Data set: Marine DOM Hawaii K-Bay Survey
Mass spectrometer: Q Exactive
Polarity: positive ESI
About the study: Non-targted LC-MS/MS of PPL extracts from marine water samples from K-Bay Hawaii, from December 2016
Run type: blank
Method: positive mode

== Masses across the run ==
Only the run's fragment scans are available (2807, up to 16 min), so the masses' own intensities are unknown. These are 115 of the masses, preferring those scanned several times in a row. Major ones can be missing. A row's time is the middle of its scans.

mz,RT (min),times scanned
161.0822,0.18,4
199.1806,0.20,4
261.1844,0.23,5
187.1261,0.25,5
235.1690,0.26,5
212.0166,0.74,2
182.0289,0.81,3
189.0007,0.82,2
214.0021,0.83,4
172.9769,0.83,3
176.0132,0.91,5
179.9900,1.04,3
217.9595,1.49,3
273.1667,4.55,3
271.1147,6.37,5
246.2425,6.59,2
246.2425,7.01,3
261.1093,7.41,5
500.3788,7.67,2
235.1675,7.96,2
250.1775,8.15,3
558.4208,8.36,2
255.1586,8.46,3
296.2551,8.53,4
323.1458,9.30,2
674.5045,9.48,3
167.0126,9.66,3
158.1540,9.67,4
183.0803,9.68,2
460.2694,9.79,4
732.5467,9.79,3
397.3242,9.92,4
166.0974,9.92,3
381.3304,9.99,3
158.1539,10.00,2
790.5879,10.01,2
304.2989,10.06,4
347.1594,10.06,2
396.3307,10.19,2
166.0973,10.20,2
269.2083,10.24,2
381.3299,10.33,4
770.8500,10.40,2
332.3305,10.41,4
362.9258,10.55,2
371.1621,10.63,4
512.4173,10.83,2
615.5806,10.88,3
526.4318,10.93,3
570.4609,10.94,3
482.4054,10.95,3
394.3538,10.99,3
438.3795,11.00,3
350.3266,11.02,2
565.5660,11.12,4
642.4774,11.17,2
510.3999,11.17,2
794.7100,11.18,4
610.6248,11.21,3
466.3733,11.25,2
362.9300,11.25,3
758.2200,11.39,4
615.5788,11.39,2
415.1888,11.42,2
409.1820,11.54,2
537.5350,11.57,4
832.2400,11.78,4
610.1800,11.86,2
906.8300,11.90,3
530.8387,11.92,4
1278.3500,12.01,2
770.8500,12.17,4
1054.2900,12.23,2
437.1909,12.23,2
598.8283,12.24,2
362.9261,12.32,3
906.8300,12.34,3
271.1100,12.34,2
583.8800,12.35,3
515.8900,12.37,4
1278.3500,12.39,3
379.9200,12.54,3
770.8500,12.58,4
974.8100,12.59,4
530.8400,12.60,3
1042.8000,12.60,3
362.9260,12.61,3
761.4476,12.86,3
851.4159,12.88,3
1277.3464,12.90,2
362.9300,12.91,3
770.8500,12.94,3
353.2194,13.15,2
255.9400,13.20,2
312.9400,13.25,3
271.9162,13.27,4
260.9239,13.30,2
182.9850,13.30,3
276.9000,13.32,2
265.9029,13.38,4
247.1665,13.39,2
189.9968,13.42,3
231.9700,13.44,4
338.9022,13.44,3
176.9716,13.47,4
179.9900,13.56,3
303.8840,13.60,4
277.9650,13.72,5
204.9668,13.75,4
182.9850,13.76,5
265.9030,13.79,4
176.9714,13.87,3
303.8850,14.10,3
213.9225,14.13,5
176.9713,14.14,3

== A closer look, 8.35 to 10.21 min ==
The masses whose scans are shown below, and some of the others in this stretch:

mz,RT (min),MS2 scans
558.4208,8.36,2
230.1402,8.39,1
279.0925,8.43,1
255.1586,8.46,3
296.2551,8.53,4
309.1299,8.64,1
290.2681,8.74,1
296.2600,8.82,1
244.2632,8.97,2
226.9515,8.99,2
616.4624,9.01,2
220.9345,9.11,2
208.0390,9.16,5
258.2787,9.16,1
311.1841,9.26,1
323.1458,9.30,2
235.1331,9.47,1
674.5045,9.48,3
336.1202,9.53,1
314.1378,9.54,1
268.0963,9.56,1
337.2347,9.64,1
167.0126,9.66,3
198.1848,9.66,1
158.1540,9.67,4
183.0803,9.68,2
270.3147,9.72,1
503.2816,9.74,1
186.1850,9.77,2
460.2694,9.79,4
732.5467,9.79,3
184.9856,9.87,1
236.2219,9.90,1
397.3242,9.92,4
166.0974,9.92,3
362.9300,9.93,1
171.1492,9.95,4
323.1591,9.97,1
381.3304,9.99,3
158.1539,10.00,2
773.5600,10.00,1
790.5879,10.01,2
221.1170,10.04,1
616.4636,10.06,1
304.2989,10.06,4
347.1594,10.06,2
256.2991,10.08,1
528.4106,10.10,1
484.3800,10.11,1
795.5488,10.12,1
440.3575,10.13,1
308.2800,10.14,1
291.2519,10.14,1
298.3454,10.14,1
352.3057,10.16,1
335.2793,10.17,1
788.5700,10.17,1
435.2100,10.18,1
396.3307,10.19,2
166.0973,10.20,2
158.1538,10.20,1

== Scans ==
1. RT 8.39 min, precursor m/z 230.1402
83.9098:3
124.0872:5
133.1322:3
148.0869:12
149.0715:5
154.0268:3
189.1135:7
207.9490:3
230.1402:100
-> Tentative composition C12H16N5+. A better scan would help confirm this.
Fragment ions: 230.1402 = C12H16N5+ precursor; 189.1135 = C10H13N4+ loss of C2H3N; 148.0869 = C8H10N3+ loss of C4H6N2; 124.0872 = C6H10N3+

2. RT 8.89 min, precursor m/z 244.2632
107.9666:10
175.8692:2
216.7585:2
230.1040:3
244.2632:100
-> Tentative composition C15H34NO+.

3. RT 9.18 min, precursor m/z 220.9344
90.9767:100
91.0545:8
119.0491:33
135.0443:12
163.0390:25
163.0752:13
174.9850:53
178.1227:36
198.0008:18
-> Likely inorganic or metal-containing ion. A better scan would help confirm this.

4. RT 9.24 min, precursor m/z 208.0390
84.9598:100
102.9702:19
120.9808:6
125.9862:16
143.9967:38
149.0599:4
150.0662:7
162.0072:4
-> Likely calcium adduct ion: CaC7H10N3O2+.

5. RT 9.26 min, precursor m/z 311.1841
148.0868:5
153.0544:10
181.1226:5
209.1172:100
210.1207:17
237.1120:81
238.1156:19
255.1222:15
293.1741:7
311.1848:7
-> C17H27O5+; most likely C17H26O5 as [M+H]+. No structure assigned.
Fragment ions: 311.1848 = C17H27O5+ precursor; 293.1741 = C17H25O4+ loss of H2O; 255.1222 = C13H19O5+ loss of C4H8; 237.1120 = C13H17O4+ loss of C4H10O; 209.1172 = C12H17O3+; 181.1226 = C11H17O2+; 153.0544 = C8H9O3+

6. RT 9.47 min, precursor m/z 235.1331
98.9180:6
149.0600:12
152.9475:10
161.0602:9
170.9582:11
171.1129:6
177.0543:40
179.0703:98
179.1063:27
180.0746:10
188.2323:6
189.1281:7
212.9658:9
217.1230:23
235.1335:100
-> Composition C14H19O3+; not identified further.
Fragment ions: 235.1335 = C14H19O3+ precursor; 217.1230 = C14H17O2+ loss of H2O; 189.1281 = C13H17O+ loss of CH2O2; 179.1063 = C11H15O2+ loss of C3H4O; 179.0703 = C10H11O3+ loss of C4H8; 177.0543 = C10H9O3+ loss of C4H10; 161.0602 = C10H9O2+ loss of C4H10O; 149.0600 = C9H9O2+ loss of C5H10O

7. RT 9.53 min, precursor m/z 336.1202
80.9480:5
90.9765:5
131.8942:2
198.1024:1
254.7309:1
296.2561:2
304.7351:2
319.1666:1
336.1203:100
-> Composition C18H19NNaO4+; not identified further. A better scan would help confirm this.

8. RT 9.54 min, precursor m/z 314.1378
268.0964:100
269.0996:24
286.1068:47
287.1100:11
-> Best structure, with high confidence: Coumarin 314, CCOC(=O)c1cc2cc3c4c(c2oc1=O)CCCN4CCC3 (C18H19NO4, [M+H]+). Likely class: Coumarins and derivatives.
Fragment ions: 286.1068 = C16H16NO4+ loss of C2H4; 268.0964 = C16H14NO3+ loss of C2H6O
Chance of each structure for C18H19NO4 [M+H]+: Coumarin 314, CCOC(=O)c1cc2cc3c4c(c2oc1=O)CCCN4CCC3 94%; something else 6%

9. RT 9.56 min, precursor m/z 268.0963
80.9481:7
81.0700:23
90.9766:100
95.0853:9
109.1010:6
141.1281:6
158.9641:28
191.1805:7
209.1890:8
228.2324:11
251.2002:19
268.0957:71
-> Tentative composition C12H15KN5+. Another ion of the same compound would help confirm this. Much of the strong signal is not assigned to this ion.

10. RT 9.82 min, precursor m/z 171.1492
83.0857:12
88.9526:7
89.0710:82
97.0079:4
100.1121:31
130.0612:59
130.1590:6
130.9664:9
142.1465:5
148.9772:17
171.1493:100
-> C9H19N2O+; most likely C9H18N2O as [M+H]+. No structure assigned.
Fragment ions: 171.1493 = C9H19N2O+ precursor; 100.1121 = C6H14N+ loss of C3H5NO; 89.0710 = C3H9N2O+ loss of C6H10; 83.0857 = C6H11+ loss of C3H8N2O
Chance of each structure for C9H18N2O [M+H]+: 2-amino-N-cyclohexylpropanamide, CC(N)C(=O)NC1CCCCC1 19%; 1-Cyclohexyl-3-ethylurea, CCNC(=O)NC1CCCCC1 8%; something else 73%

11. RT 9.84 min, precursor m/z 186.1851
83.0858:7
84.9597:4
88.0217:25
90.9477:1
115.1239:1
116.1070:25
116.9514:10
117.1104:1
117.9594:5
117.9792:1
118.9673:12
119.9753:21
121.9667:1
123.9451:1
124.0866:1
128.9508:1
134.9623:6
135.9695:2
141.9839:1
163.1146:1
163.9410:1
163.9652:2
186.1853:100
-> C11H24NO+; most likely C11H23NO as [M+H]+. No structure assigned.

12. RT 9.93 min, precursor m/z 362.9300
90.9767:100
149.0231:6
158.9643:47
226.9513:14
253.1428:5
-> Likely salt cluster ion.

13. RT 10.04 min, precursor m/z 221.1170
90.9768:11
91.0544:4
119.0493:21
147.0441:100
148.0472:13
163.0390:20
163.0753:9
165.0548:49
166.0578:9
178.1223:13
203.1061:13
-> Composition C13H17O3+; not identified further. Likely class: Cinnamic acids and derivatives.
Fragment ions: 203.1061 = C13H15O2+ loss of H2O; 165.0548 = C9H9O3+ loss of C4H8; 163.0753 = C10H11O2+ loss of C3H6O; 163.0390 = C9H7O3+ loss of C4H10; 147.0441 = C9H7O2+ loss of C4H10O; 119.0493 = C8H7O+; 91.0544 = C7H7+

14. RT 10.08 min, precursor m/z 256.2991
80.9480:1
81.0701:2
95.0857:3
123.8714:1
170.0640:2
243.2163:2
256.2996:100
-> Tentative composition C17H38N+.

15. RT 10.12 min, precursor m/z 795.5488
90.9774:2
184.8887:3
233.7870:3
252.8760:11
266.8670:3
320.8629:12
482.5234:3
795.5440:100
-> Tentative composition C39H80NaO14+. Another ion of the same compound would help confirm this.

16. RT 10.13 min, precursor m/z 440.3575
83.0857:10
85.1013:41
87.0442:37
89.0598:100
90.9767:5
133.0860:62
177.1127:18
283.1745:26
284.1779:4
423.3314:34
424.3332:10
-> C22H50NO7+; most likely C22H46O7 as [M+NH4]+. No structure assigned. Likely class: Organooxygen compounds.
Fragment ions: 423.3314 = C22H47O7+ loss of NH3; 283.1745 = C12H27O7+; 177.1127 = C8H17O4+; 133.0860 = C6H13O3+; 89.0598 = C4H9O2+; 87.0442 = C4H7O2+; 85.1013 = C6H13+; 83.0857 = C6H11+
Chance of each structure for C22H46O7 [M+NH4]+: CCCCCCCCCCOCCOCCOCCOCCOCCOCCO 47%; CC(C)CCCCCCCOCCOCCOCCOCCOCCOCCO 4%; something else 49%

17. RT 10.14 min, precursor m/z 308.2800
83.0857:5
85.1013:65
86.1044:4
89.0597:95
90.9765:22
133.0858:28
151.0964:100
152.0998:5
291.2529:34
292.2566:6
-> Tentatively 2-[2-(2-decoxyethoxy)ethoxy]ethanol, CCCCCCCCCCOCCOCCOCCO or a related isomer (C16H34O4, [M+NH4]+). Likely class: Organooxygen compounds.
Fragment ions: 291.2529 = C16H35O4+ loss of NH3; 151.0964 = C6H15O4+; 85.1013 = C6H13+; 83.0857 = C6H11+

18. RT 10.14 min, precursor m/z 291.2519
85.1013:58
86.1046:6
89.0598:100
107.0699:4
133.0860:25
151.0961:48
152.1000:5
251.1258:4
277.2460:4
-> Elutes with scan 17, and together they fit one molecule, C16H34O4, as [M+NH4]+ there and [M+H]+ here. The ion is then C16H35O4+.
Fragment ions: 151.0961 = C6H15O4+; 107.0699 = C4H11O3+; 85.1013 = C6H13+

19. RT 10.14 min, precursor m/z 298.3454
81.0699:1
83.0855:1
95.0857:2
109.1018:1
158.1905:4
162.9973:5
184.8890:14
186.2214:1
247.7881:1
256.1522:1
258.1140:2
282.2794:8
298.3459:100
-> Tentative composition C20H44N+. A better scan would help confirm this.

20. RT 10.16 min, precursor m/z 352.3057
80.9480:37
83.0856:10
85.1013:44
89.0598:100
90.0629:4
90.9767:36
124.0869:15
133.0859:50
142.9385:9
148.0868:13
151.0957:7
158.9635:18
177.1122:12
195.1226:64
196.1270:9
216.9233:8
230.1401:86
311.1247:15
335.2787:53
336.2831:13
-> C18H42NO5+; most likely C18H38O5 as [M+NH4]+. No structure assigned. Likely class: Organooxygen compounds.
Fragment ions: 335.2787 = C18H39O5+ loss of NH3; 195.1226 = C8H19O5+; 151.0957 = C6H15O4+; 85.1013 = C6H13+; 83.0856 = C6H11+
Chance of each structure for C18H38O5 [M+NH4]+: 2-[2-[2-(2-decoxyethoxy)ethoxy]ethoxy]ethanol, CCCCCCCCCCOCCOCCOCCOCCO 12%; 2-[2-[2-[2-(8-methylnonoxy)ethoxy]ethoxy]ethoxy]ethanol, CC(C)CCCCCCCOCCOCCOCCOCCO 8%; 2-[2-[2-[2-(5-methylnonoxy)ethoxy]ethoxy]ethoxy]ethanol, CCCCC(C)CCCCOCCOCCOCCOCCO 6%; something else 74%

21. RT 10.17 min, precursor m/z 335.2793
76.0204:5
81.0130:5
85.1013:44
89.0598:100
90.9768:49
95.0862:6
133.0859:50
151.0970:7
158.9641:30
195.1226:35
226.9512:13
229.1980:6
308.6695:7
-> Elutes with scan 20, and the two masses fit one molecule, C18H38O5, as [M+NH4]+ there and [M+H]+ here. The ion is then C18H39O5+.
Fragment ions: 195.1226 = C8H19O5+; 151.0970 = C6H15O4+; 95.0862 = C7H11+; 85.1013 = C6H13+
Chance of each structure for C18H38O5 [M+H]+: 2-[2-[2-(2-decoxyethoxy)ethoxy]ethoxy]ethanol, CCCCCCCCCCOCCOCCOCCOCCO 44%; 2-[2-[2-[2-(8-methylnonoxy)ethoxy]ethoxy]ethoxy]ethanol, CC(C)CCCCCCCOCCOCCOCCOCCO 4%; 2-[2-[2-[2-(3-methylnonoxy)ethoxy]ethoxy]ethoxy]ethanol, CCCCCCC(C)CCOCCOCCOCCOCCO 3%; something else 49%

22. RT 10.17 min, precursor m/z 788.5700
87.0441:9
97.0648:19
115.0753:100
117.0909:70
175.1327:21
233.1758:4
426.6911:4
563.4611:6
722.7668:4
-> Tentative composition C39H82NO14+.
Fragment ions: 233.1758 = C12H25O4+; 175.1327 = C9H19O3+; 117.0909 = C6H13O2+; 115.0753 = C6H11O2+; 97.0648 = C6H9O+; 87.0441 = C4H7O2+
Chance of each structure for C39H78O14 [M+NH4]+: CC(O)COC(C)COC(C)COC(C)COC(C)COC(C)COC(C)COC(C)COC(C)COC(C)COC(C)COC(C)COCC1CO1 (in silico) 16%; something else 84%

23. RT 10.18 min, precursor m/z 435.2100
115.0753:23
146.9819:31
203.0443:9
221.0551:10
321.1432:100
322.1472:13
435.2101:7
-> C18H37NaO8P+; most likely C18H37O8P as [M+Na]+. No structure assigned. Likely class: Organic phosphoric acids and derivatives.
Fragment ions: 435.2101 = C18H37NaO8P+ precursor; 321.1432 = C12H27NaO6P+; 221.0551 = C6H15NaO5P+; 203.0443 = C6H13NaO4P+; 146.9819 = C2H5NaO4P+; 115.0753 = C6H11O2+
Chance of each structure for C18H37O8P [M+Na]+: bis(2-butoxyethyl) 2-(4-oxobutoxy)ethyl phosphate, CCCCOCCOP(=O)(OCCOCCCC)OCCOCCCC=O 11%; CCCCOCCOP(=O)(OCCOCCCC)OCCOC(=O)CCC (in silico) 8%; CCCCOCCOP(=O)(OCCOCCCC)OCCOC(=O)C(C)C (in silico) 3%; something else 78%

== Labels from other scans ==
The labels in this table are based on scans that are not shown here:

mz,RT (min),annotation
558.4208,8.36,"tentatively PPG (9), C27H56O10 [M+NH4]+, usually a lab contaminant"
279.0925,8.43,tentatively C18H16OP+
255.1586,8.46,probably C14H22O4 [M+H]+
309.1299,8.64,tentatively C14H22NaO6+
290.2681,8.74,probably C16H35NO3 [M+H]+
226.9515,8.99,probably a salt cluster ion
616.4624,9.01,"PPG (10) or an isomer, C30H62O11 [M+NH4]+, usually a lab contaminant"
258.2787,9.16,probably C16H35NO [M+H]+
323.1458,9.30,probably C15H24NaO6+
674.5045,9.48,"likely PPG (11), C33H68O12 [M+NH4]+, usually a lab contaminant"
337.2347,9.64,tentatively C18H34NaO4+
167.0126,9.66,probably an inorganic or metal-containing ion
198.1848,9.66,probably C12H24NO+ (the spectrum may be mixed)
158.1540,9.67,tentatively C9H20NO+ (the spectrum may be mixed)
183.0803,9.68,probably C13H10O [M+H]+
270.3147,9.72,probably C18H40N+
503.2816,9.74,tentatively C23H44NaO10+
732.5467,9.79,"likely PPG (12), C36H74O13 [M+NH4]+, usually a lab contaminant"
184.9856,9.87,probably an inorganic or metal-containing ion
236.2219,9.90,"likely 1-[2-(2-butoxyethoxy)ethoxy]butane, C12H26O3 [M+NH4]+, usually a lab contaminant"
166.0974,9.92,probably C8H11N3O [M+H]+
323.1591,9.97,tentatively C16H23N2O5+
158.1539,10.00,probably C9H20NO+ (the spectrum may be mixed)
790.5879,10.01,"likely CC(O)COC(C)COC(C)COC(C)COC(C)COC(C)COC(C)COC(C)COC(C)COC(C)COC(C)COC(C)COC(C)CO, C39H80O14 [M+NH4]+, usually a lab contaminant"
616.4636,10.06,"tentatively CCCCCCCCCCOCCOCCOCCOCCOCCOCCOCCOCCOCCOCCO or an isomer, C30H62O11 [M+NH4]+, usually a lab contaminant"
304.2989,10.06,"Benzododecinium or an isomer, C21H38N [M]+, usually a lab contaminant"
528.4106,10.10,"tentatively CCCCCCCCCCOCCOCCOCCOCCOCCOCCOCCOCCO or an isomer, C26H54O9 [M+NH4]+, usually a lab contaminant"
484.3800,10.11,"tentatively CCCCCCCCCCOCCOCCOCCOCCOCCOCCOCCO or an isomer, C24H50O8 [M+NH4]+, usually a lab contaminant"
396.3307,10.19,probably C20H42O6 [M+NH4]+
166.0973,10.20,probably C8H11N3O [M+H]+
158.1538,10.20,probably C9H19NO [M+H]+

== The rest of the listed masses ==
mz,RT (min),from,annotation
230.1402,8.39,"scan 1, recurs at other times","tentatively C12H16N5+ (perhaps background, or a peak's tail)"
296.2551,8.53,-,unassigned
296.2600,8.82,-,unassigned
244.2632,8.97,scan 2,tentatively C15H34NO+
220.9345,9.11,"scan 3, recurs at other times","probably an inorganic or metal-containing ion (perhaps background, or a peak's tail)"
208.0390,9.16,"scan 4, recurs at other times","probably a calcium adduct ion (perhaps background, or a peak's tail)"
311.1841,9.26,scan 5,probably C17H26O5 [M+H]+
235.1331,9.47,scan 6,C14H19O3+
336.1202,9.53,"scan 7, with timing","probably [M+Na]+ of the molecule that gives 314.1378 (Coumarin 314), usually a lab contaminant"
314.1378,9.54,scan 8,"Coumarin 314, C18H19NO4 [M+H]+, usually a lab contaminant"
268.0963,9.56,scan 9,tentatively C12H15KN5+ (the spectrum may be mixed)
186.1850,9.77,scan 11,probably C11H23NO [M+H]+
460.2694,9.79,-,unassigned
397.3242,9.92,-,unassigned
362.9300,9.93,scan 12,probably a salt cluster ion
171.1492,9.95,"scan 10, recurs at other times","probably C9H18N2O [M+H]+ (perhaps background, or a peak's tail)"
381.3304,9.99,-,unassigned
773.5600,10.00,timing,"probably [M+H]+ of the molecule that gives 790.5879 (C39H80O14), usually a lab contaminant"
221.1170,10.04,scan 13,C13H17O3+
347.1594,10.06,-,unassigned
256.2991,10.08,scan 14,tentatively C17H38N+
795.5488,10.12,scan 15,tentatively C39H80NaO14+
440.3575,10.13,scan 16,probably C22H46O7 [M+NH4]+
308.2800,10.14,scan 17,"tentatively 2-[2-(2-decoxyethoxy)ethoxy]ethanol or an isomer, C16H34O4 [M+NH4]+, usually a lab contaminant"
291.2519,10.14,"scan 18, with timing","probably [M+H]+ of the molecule that gives 308.2800 (tentatively 2-[2-(2-decoxyethoxy)ethoxy]ethanol or an isomer), usually a lab contaminant"
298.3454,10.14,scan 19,tentatively C20H44N+
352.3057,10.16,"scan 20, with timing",probably [M+NH4]+ of the molecule that gives 335.2793 (C18H38O5)
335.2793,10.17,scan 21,probably C18H38O5 [M+H]+
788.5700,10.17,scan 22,tentatively C39H82NO14+
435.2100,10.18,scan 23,probably C18H37O8P [M+Na]+

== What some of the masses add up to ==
- At 9.54 min, 2 masses probably come from one molecule, Coumarin 314 (C18H19NO4), usually a lab contaminant: 314.1378 [M+H]+ and 336.1202 [M+Na]+.
- At 10.01 min, 2 masses probably come from one molecule, likely CC(O)COC(C)COC(C)COC(C)COC(C)COC(C)COC(C)COC(C)COC(C)COC(C)COC(C)COC(C)COC(C)CO (C39H80O14), usually a lab contaminant: 790.5879 [M+NH4]+ and 773.5600 [M+H]+.
- At 10.14 min, 2 masses probably come from one molecule, tentatively 2-[2-(2-decoxyethoxy)ethoxy]ethanol or an isomer (C16H34O4), usually a lab contaminant: 308.2800 [M+NH4]+ and 291.2519 [M+H]+.
- At 10.17 min, 2 masses probably come from one molecule, C18H38O5: 335.2793 [M+H]+ and 352.3057 [M+NH4]+.